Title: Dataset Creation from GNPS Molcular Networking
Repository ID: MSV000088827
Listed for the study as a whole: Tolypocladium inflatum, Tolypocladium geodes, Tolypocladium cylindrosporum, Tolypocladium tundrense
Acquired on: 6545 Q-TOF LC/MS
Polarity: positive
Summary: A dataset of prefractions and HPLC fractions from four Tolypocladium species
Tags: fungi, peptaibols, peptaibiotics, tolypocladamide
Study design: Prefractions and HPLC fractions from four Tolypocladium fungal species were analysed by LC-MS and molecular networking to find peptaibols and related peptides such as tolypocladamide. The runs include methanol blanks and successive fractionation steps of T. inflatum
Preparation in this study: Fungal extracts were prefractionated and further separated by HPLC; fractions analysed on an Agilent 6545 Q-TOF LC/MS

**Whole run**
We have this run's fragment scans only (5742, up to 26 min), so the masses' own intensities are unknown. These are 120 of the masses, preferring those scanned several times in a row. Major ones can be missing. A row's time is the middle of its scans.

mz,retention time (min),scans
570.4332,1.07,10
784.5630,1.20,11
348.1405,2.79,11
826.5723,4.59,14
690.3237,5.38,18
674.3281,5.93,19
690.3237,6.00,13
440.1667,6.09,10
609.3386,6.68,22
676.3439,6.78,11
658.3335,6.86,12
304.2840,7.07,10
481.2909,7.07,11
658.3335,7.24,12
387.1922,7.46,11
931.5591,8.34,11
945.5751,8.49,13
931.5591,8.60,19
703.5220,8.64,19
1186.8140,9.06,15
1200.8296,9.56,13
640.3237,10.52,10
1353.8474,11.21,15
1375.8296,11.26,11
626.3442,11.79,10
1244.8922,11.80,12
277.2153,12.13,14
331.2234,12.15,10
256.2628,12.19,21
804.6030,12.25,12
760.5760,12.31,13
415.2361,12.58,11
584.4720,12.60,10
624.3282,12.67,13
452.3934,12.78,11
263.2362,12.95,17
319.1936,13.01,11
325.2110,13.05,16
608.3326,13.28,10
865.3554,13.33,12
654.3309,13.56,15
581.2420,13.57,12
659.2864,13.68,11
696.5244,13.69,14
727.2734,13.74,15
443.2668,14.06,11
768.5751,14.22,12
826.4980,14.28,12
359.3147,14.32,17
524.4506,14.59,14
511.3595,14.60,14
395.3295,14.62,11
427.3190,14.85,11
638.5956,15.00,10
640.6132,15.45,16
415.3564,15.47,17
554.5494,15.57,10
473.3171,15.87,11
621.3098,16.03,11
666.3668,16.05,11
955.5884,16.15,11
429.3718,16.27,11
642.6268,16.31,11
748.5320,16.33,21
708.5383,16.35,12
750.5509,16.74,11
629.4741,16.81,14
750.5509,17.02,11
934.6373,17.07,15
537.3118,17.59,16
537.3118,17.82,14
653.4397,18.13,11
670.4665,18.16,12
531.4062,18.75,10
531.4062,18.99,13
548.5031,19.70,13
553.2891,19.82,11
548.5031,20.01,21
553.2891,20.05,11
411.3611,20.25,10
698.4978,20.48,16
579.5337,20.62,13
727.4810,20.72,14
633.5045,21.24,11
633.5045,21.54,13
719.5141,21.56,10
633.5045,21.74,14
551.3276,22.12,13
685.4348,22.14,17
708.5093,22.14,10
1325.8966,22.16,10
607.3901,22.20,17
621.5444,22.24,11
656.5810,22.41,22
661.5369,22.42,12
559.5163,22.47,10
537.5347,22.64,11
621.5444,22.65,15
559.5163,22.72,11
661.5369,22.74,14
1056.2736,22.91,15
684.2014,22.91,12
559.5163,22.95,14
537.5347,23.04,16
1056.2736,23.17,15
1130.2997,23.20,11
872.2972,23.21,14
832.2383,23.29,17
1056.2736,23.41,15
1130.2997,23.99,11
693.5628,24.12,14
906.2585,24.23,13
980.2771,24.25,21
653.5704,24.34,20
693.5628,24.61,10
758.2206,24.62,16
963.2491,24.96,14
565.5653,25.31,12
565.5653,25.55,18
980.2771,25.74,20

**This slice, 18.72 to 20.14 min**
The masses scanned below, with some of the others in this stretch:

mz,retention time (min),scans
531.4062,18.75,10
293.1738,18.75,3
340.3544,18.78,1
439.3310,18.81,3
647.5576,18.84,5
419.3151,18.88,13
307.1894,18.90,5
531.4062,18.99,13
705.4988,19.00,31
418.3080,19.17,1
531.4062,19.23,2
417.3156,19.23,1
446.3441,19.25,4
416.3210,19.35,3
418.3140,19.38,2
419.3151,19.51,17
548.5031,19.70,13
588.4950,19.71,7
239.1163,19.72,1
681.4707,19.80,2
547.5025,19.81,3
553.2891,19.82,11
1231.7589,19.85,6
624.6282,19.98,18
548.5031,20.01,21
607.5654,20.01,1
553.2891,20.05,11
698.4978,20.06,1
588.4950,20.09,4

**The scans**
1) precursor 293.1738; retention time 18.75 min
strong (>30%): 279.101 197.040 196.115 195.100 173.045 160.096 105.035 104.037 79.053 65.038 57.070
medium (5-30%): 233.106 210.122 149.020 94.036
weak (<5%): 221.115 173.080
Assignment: The ion is C17H25O4+. A better scan would help confirm this. Some main peaks are unassigned, so the spectrum may be mixed.

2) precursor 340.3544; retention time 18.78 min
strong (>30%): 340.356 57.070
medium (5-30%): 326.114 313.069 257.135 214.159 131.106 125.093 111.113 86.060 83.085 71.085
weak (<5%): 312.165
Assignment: The ion is C22H46NO+. May be an in-source fragment.

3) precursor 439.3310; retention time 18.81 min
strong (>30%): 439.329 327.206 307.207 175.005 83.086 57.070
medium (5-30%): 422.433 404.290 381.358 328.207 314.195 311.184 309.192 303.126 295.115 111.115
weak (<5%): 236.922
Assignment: Tentative composition C28H43N2O2+.
Annotated peaks:
57.070 = C4H9+
83.086 = C6H11+
307.207 = C22H27O+
327.206 = C20H27N2O2+
439.329 = C28H43N2O2+ (precursor)

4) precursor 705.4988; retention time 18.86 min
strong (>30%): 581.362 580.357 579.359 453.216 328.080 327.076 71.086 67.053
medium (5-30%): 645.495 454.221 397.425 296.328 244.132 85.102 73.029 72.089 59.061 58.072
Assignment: Tentative composition C45H70O4P+. A better scan would help confirm this.
Annotated peaks:
71.086 = C5H11+
85.102 = C6H13+
327.076 = C18H16O4P+
453.216 = C27H34O4P+
579.359 = C36H52O4P+
Chance of each structure for C45H69O4P [M+H]+:
tris(2-nonylphenyl) phosphate, CCCCCCCCCc1ccccc1OP(=O)(Oc1ccccc1CCCCCCCCC)Oc1ccccc1CCCCCCCCC, p=9%
tris(4-nonylphenyl) phosphate, CCCCCCCCCc1ccc(OP(=O)(Oc2ccc(CCCCCCCCC)cc2)Oc2ccc(CCCCCCCCC)cc2)cc1, p=4%
(3-nonylphenyl) bis(4-nonylphenyl) phosphate, CCCCCCCCCc1ccc(OP(=O)(Oc2ccc(CCCCCCCCC)cc2)Oc2cccc(CCCCCCCCC)c2)cc1, p=3%
other, p=84%

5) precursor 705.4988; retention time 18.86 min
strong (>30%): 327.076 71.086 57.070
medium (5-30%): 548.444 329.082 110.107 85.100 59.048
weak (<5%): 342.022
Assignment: Tentative composition C45H70O4P+. A better scan would help confirm this.
Annotated peaks:
57.070 = C4H9+
71.086 = C5H11+
327.076 = C18H16O4P+
Chance of each structure for C45H69O4P [M+H]+:
tris(2-nonylphenyl) phosphate, CCCCCCCCCc1ccccc1OP(=O)(Oc1ccccc1CCCCCCCCC)Oc1ccccc1CCCCCCCCC, p=9%
tris(4-nonylphenyl) phosphate, CCCCCCCCCc1ccc(OP(=O)(Oc2ccc(CCCCCCCCC)cc2)Oc2ccc(CCCCCCCCC)cc2)cc1, p=4%
(3-nonylphenyl) bis(4-nonylphenyl) phosphate, CCCCCCCCCc1ccc(OP(=O)(Oc2ccc(CCCCCCCCC)cc2)Oc2cccc(CCCCCCCCC)c2)cc1, p=3%
other, p=84%

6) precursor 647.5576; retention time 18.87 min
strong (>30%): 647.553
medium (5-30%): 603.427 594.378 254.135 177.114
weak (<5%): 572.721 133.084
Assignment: Tentative composition C39H76NaO5+. A better scan would help confirm this.

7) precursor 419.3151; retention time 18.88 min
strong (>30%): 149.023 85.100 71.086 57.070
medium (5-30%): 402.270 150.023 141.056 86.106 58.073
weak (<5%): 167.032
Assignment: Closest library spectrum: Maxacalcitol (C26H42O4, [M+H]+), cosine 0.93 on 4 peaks; too weak to name it. Ranked ion formulas (unconfirmed): C26H43O4+ 0.81. The first would be C26H42O4 as [M+H]+. Assuming C26H43O4+: fragment formulas: 149.023 C8H5O3+, 85.100 C6H13+, 71.086 C5H11+, 57.070 C4H9+.

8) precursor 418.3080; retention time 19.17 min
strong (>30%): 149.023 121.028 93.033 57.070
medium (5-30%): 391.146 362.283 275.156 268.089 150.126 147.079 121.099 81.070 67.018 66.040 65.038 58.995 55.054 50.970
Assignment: Ranked ion formulas (unconfirmed): C22H45NO4P+ 0.31. Low-mass fragments fit 81.070 C6H9+, 65.038 C5H5+, 57.070 C4H9+, 55.054 C4H7+.

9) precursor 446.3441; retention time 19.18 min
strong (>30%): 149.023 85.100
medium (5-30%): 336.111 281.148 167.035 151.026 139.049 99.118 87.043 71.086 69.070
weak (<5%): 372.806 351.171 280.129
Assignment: Low-mass fragments fit 139.049 C6H7N2O2+, 99.118 C7H15+, 85.100 C6H13+, 71.086 C5H11+, 69.070 C5H9+.

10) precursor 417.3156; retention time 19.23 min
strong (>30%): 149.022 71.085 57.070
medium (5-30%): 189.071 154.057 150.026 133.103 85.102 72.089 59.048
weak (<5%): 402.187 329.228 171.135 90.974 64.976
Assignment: Low-mass fragments fit 85.102 C6H13+, 71.085 C5H11+, 57.070 C4H9+.

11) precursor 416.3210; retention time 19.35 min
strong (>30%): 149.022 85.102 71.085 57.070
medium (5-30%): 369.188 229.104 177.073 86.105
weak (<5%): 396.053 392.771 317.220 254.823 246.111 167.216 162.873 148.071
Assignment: Ranked ion formulas (unconfirmed): C23H46NO3S+ 0.11. Low-mass fragments fit 85.102 C6H13+, 71.085 C5H11+, 57.070 C4H9+.

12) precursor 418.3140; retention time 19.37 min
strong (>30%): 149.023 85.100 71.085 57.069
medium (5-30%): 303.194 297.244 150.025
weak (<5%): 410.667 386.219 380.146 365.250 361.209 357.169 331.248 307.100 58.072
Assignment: Low-mass fragments fit 85.100 C6H13+, 71.085 C5H11+, 57.069 C4H9+.

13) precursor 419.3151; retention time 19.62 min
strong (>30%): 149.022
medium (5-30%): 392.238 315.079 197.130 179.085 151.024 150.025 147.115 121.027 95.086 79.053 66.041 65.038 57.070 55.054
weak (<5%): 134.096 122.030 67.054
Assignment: The ion is C26H43O4+. Likely class: Benzene and substituted derivatives.
Annotated peaks:
55.054 = C4H7+
57.070 = C4H9+
65.038 = C5H5+
79.053 = C6H7+
95.086 = C7H11+
149.022 = C8H5O3+
179.085 = C14H11+

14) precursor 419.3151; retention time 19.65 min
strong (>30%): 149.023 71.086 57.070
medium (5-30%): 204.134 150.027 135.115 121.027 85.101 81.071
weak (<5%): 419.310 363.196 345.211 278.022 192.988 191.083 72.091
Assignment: Diisononyl phthalate, C26H42O4, [M+H]+, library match (level 2). SMILES O=C(OCCCCCCC(C)C)c1ccccc1C(=O)OCCCCCCC(C)C No standard was run, so an isomer is possible. (Benzenoids / Benzene and substituted derivatives).
Annotated peaks:
57.070 = C4H9+
71.086 = C5H11+
85.101 = C6H13+
149.023 = C8H5O3+
419.310 = C26H43O4+ (precursor)

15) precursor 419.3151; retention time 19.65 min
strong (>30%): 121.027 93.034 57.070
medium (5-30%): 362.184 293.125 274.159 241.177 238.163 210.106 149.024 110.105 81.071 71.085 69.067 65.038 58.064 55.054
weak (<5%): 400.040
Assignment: Likely formula C26H42O4 ([M+H]+, ion C26H43O4+). Likely class: Benzene and substituted derivatives.
Annotated peaks:
55.054 = C4H7+
57.070 = C4H9+
65.038 = C5H5+
71.085 = C5H11+
81.071 = C6H9+
93.034 = C6H5O+
121.027 = C7H5O2+
149.024 = C8H5O3+

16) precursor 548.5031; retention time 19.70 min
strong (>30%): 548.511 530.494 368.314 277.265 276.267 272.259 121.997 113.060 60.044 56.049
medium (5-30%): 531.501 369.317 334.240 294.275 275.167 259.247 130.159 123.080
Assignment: Tentative composition C35H66NO3+. Likely class: Sphingolipids.
Annotated peaks:
56.049 = C3H6N+
60.044 = C2H6NO+
113.060 = C6H9O2+
123.080 = C8H11O+
130.159 = C8H20N+
272.259 = C16H34NO2+
276.267 = C19H34N+
368.314 = C22H42NO3+
530.494 = C35H64NO2+ loss of H2O
531.501 = C35H65NO2+•

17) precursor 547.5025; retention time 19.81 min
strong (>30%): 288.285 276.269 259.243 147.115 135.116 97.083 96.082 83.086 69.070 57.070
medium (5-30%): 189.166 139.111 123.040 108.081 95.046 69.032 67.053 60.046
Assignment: Ranked ion formulas (unconfirmed): C31H67N2O5+ 0.09. Low-mass fragments fit 135.116 C10H15+, 108.081 C7H10N+, 83.086 C6H11+, 69.070 C5H9+, 57.070 C4H9+.

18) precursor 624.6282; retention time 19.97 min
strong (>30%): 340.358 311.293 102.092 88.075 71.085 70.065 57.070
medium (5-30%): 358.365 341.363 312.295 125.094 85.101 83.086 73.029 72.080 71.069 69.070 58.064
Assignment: The ion is C40H82NO3+. Likely class: Fatty Acyls.
Annotated peaks:
57.070 = C4H9+
58.064 = C3H8N+
69.070 = C5H9+
70.065 = C4H8N+
71.085 = C5H11+
72.080 = C4H10N+
73.029 = C3H5O2+
83.086 = C6H11+
85.101 = C6H13+
88.075 = C4H10NO+
102.092 = C5H12NO+
311.293 = C20H39O2+
340.358 = C22H46NO+
358.365 = C22H48NO2+
Chance of each structure for C40H81NO3 [M+H]+:
2-[2-hydroxyethyl(octadecyl)amino]ethyl octadecanoate, CCCCCCCCCCCCCCCCCCN(CCO)CCOC(=O)CCCCCCCCCCCCCCCCC, p=48%
other, p=52%

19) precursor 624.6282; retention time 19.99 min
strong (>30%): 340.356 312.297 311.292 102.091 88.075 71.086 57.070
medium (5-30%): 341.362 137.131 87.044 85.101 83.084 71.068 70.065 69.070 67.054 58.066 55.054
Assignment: The ion is C40H82NO3+. Likely class: Fatty Acyls.
Annotated peaks:
55.054 = C4H7+
57.070 = C4H9+
58.066 = C3H8N+
67.054 = C5H7+
69.070 = C5H9+
70.065 = C4H8N+
71.086 = C5H11+
85.101 = C6H13+
87.044 = C4H7O2+
88.075 = C4H10NO+
102.091 = C5H12NO+
311.292 = C20H39O2+
340.356 = C22H46NO+
Chance of each structure for C40H81NO3 [M+H]+:
2-[2-hydroxyethyl(octadecyl)amino]ethyl octadecanoate, CCCCCCCCCCCCCCCCCCN(CCO)CCOC(=O)CCCCCCCCCCCCCCCCC, p=48%
other, p=52%

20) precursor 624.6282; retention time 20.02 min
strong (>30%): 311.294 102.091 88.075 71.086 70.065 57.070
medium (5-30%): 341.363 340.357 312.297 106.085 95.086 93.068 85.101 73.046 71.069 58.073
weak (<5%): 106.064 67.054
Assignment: The ion is C40H82NO3+. Likely class: Fatty Acyls.
Annotated peaks:
57.070 = C4H9+
67.054 = C5H7+
70.065 = C4H8N+
71.086 = C5H11+
85.101 = C6H13+
88.075 = C4H10NO+
95.086 = C7H11+
102.091 = C5H12NO+
106.085 = C4H12NO2+
311.294 = C20H39O2+
340.357 = C22H46NO+
Chance of each structure for C40H81NO3 [M+H]+:
2-[2-hydroxyethyl(octadecyl)amino]ethyl octadecanoate, CCCCCCCCCCCCCCCCCCN(CCO)CCOC(=O)CCCCCCCCCCCCCCCCC, p=48%
other, p=52%

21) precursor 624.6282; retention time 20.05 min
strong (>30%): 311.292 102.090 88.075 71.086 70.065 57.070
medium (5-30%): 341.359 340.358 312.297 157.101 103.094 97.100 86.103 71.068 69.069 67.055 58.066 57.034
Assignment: The ion is C40H82NO3+. Likely class: Fatty Acyls.
Annotated peaks:
57.034 = C3H5O+
57.070 = C4H9+
58.066 = C3H8N+
67.055 = C5H7+
69.069 = C5H9+
70.065 = C4H8N+
71.086 = C5H11+
88.075 = C4H10NO+
97.100 = C7H13+
102.090 = C5H12NO+
340.358 = C22H46NO+
Chance of each structure for C40H81NO3 [M+H]+:
2-[2-hydroxyethyl(octadecyl)amino]ethyl octadecanoate, CCCCCCCCCCCCCCCCCCN(CCO)CCOC(=O)CCCCCCCCCCCCCCCCC, p=48%
other, p=52%

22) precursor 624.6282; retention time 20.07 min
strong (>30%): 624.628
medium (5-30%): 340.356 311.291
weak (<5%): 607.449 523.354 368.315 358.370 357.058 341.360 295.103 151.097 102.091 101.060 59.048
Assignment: The ion is C40H82NO3+. A better scan would help confirm this.

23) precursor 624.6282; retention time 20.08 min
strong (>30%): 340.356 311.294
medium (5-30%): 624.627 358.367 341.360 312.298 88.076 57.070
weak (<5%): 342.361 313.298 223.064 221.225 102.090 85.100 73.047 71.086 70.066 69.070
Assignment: Likely 2-[2-hydroxyethyl(octadecyl)amino]ethyl octadecanoate, CCCCCCCCCCCCCCCCCCN(CCO)CCOC(=O)CCCCCCCCCCCCCCCCC or a close isomer (C40H81NO3, [M+H]+). Likely class: Fatty Acyls.
Annotated peaks:
57.070 = C4H9+
69.070 = C5H9+
88.076 = C4H10NO+
311.294 = C20H39O2+
340.356 = C22H46NO+
358.367 = C22H48NO2+
624.627 = C40H82NO3+ (precursor)

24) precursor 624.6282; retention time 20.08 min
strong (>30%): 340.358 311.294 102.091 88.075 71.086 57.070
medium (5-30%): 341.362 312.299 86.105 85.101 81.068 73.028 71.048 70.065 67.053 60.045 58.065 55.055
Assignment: The ion is C40H82NO3+. Likely class: Fatty Acyls.
Annotated peaks:
55.055 = C4H7+
57.070 = C4H9+
58.065 = C3H8N+
60.045 = C2H6NO+
67.053 = C5H7+
70.065 = C4H8N+
71.048 = C4H7O+
71.086 = C5H11+
73.028 = C3H5O2+
85.101 = C6H13+
88.075 = C4H10NO+
102.091 = C5H12NO+
311.294 = C20H39O2+
340.358 = C22H46NO+
Chance of each structure for C40H81NO3 [M+H]+:
2-[2-hydroxyethyl(octadecyl)amino]ethyl octadecanoate, CCCCCCCCCCCCCCCCCCN(CCO)CCOC(=O)CCCCCCCCCCCCCCCCC, p=48%
other, p=52%

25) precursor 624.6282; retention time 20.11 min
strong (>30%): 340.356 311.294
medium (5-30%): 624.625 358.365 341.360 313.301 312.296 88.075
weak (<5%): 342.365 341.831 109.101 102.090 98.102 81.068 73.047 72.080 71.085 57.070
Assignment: Likely 2-[2-hydroxyethyl(octadecyl)amino]ethyl octadecanoate, CCCCCCCCCCCCCCCCCCN(CCO)CCOC(=O)CCCCCCCCCCCCCCCCC or a close isomer (C40H81NO3, [M+H]+). Likely class: Fatty Acyls.
Annotated peaks:
88.075 = C4H10NO+
311.294 = C20H39O2+
340.356 = C22H46NO+
624.625 = C40H82NO3+ (precursor)

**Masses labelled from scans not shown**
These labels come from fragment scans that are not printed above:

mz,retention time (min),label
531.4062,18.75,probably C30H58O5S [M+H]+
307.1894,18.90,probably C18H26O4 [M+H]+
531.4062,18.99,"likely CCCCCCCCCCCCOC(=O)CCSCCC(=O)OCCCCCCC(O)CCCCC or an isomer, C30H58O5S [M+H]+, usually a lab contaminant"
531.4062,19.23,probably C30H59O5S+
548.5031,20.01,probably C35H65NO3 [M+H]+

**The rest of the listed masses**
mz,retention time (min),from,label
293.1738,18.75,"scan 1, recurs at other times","probably C17H25O4+ (the spectrum may be mixed) (perhaps background, or a peak's tail)"
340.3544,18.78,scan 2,probably C22H46NO+
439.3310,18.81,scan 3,tentatively C28H43N2O2+
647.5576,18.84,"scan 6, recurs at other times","tentatively C39H76NaO5+ (perhaps background, or a peak's tail)"
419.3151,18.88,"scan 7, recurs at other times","unlabelled (perhaps background, or a peak's tail)"
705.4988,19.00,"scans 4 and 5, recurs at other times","tentatively C45H70O4P+ (perhaps background, or a peak's tail)"
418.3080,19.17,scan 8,unlabelled
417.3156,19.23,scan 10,unlabelled
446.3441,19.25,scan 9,unlabelled
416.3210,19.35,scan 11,unlabelled
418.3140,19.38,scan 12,unlabelled
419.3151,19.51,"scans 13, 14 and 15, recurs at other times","putatively Diisononyl phthalate or an isomer, C26H42O4 [M+H]+, usually a lab contaminant (perhaps background, or a peak's tail)"
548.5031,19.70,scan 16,tentatively C35H66NO3+
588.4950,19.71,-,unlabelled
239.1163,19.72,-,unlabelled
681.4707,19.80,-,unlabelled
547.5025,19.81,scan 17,unlabelled
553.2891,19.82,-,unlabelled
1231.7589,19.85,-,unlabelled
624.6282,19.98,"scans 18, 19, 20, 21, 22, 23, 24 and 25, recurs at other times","likely 2-[2-hydroxyethyl(octadecyl)amino]ethyl octadecanoate or an isomer, C40H81NO3 [M+H]+, usually a lab contaminant (perhaps background, or a peak's tail)"
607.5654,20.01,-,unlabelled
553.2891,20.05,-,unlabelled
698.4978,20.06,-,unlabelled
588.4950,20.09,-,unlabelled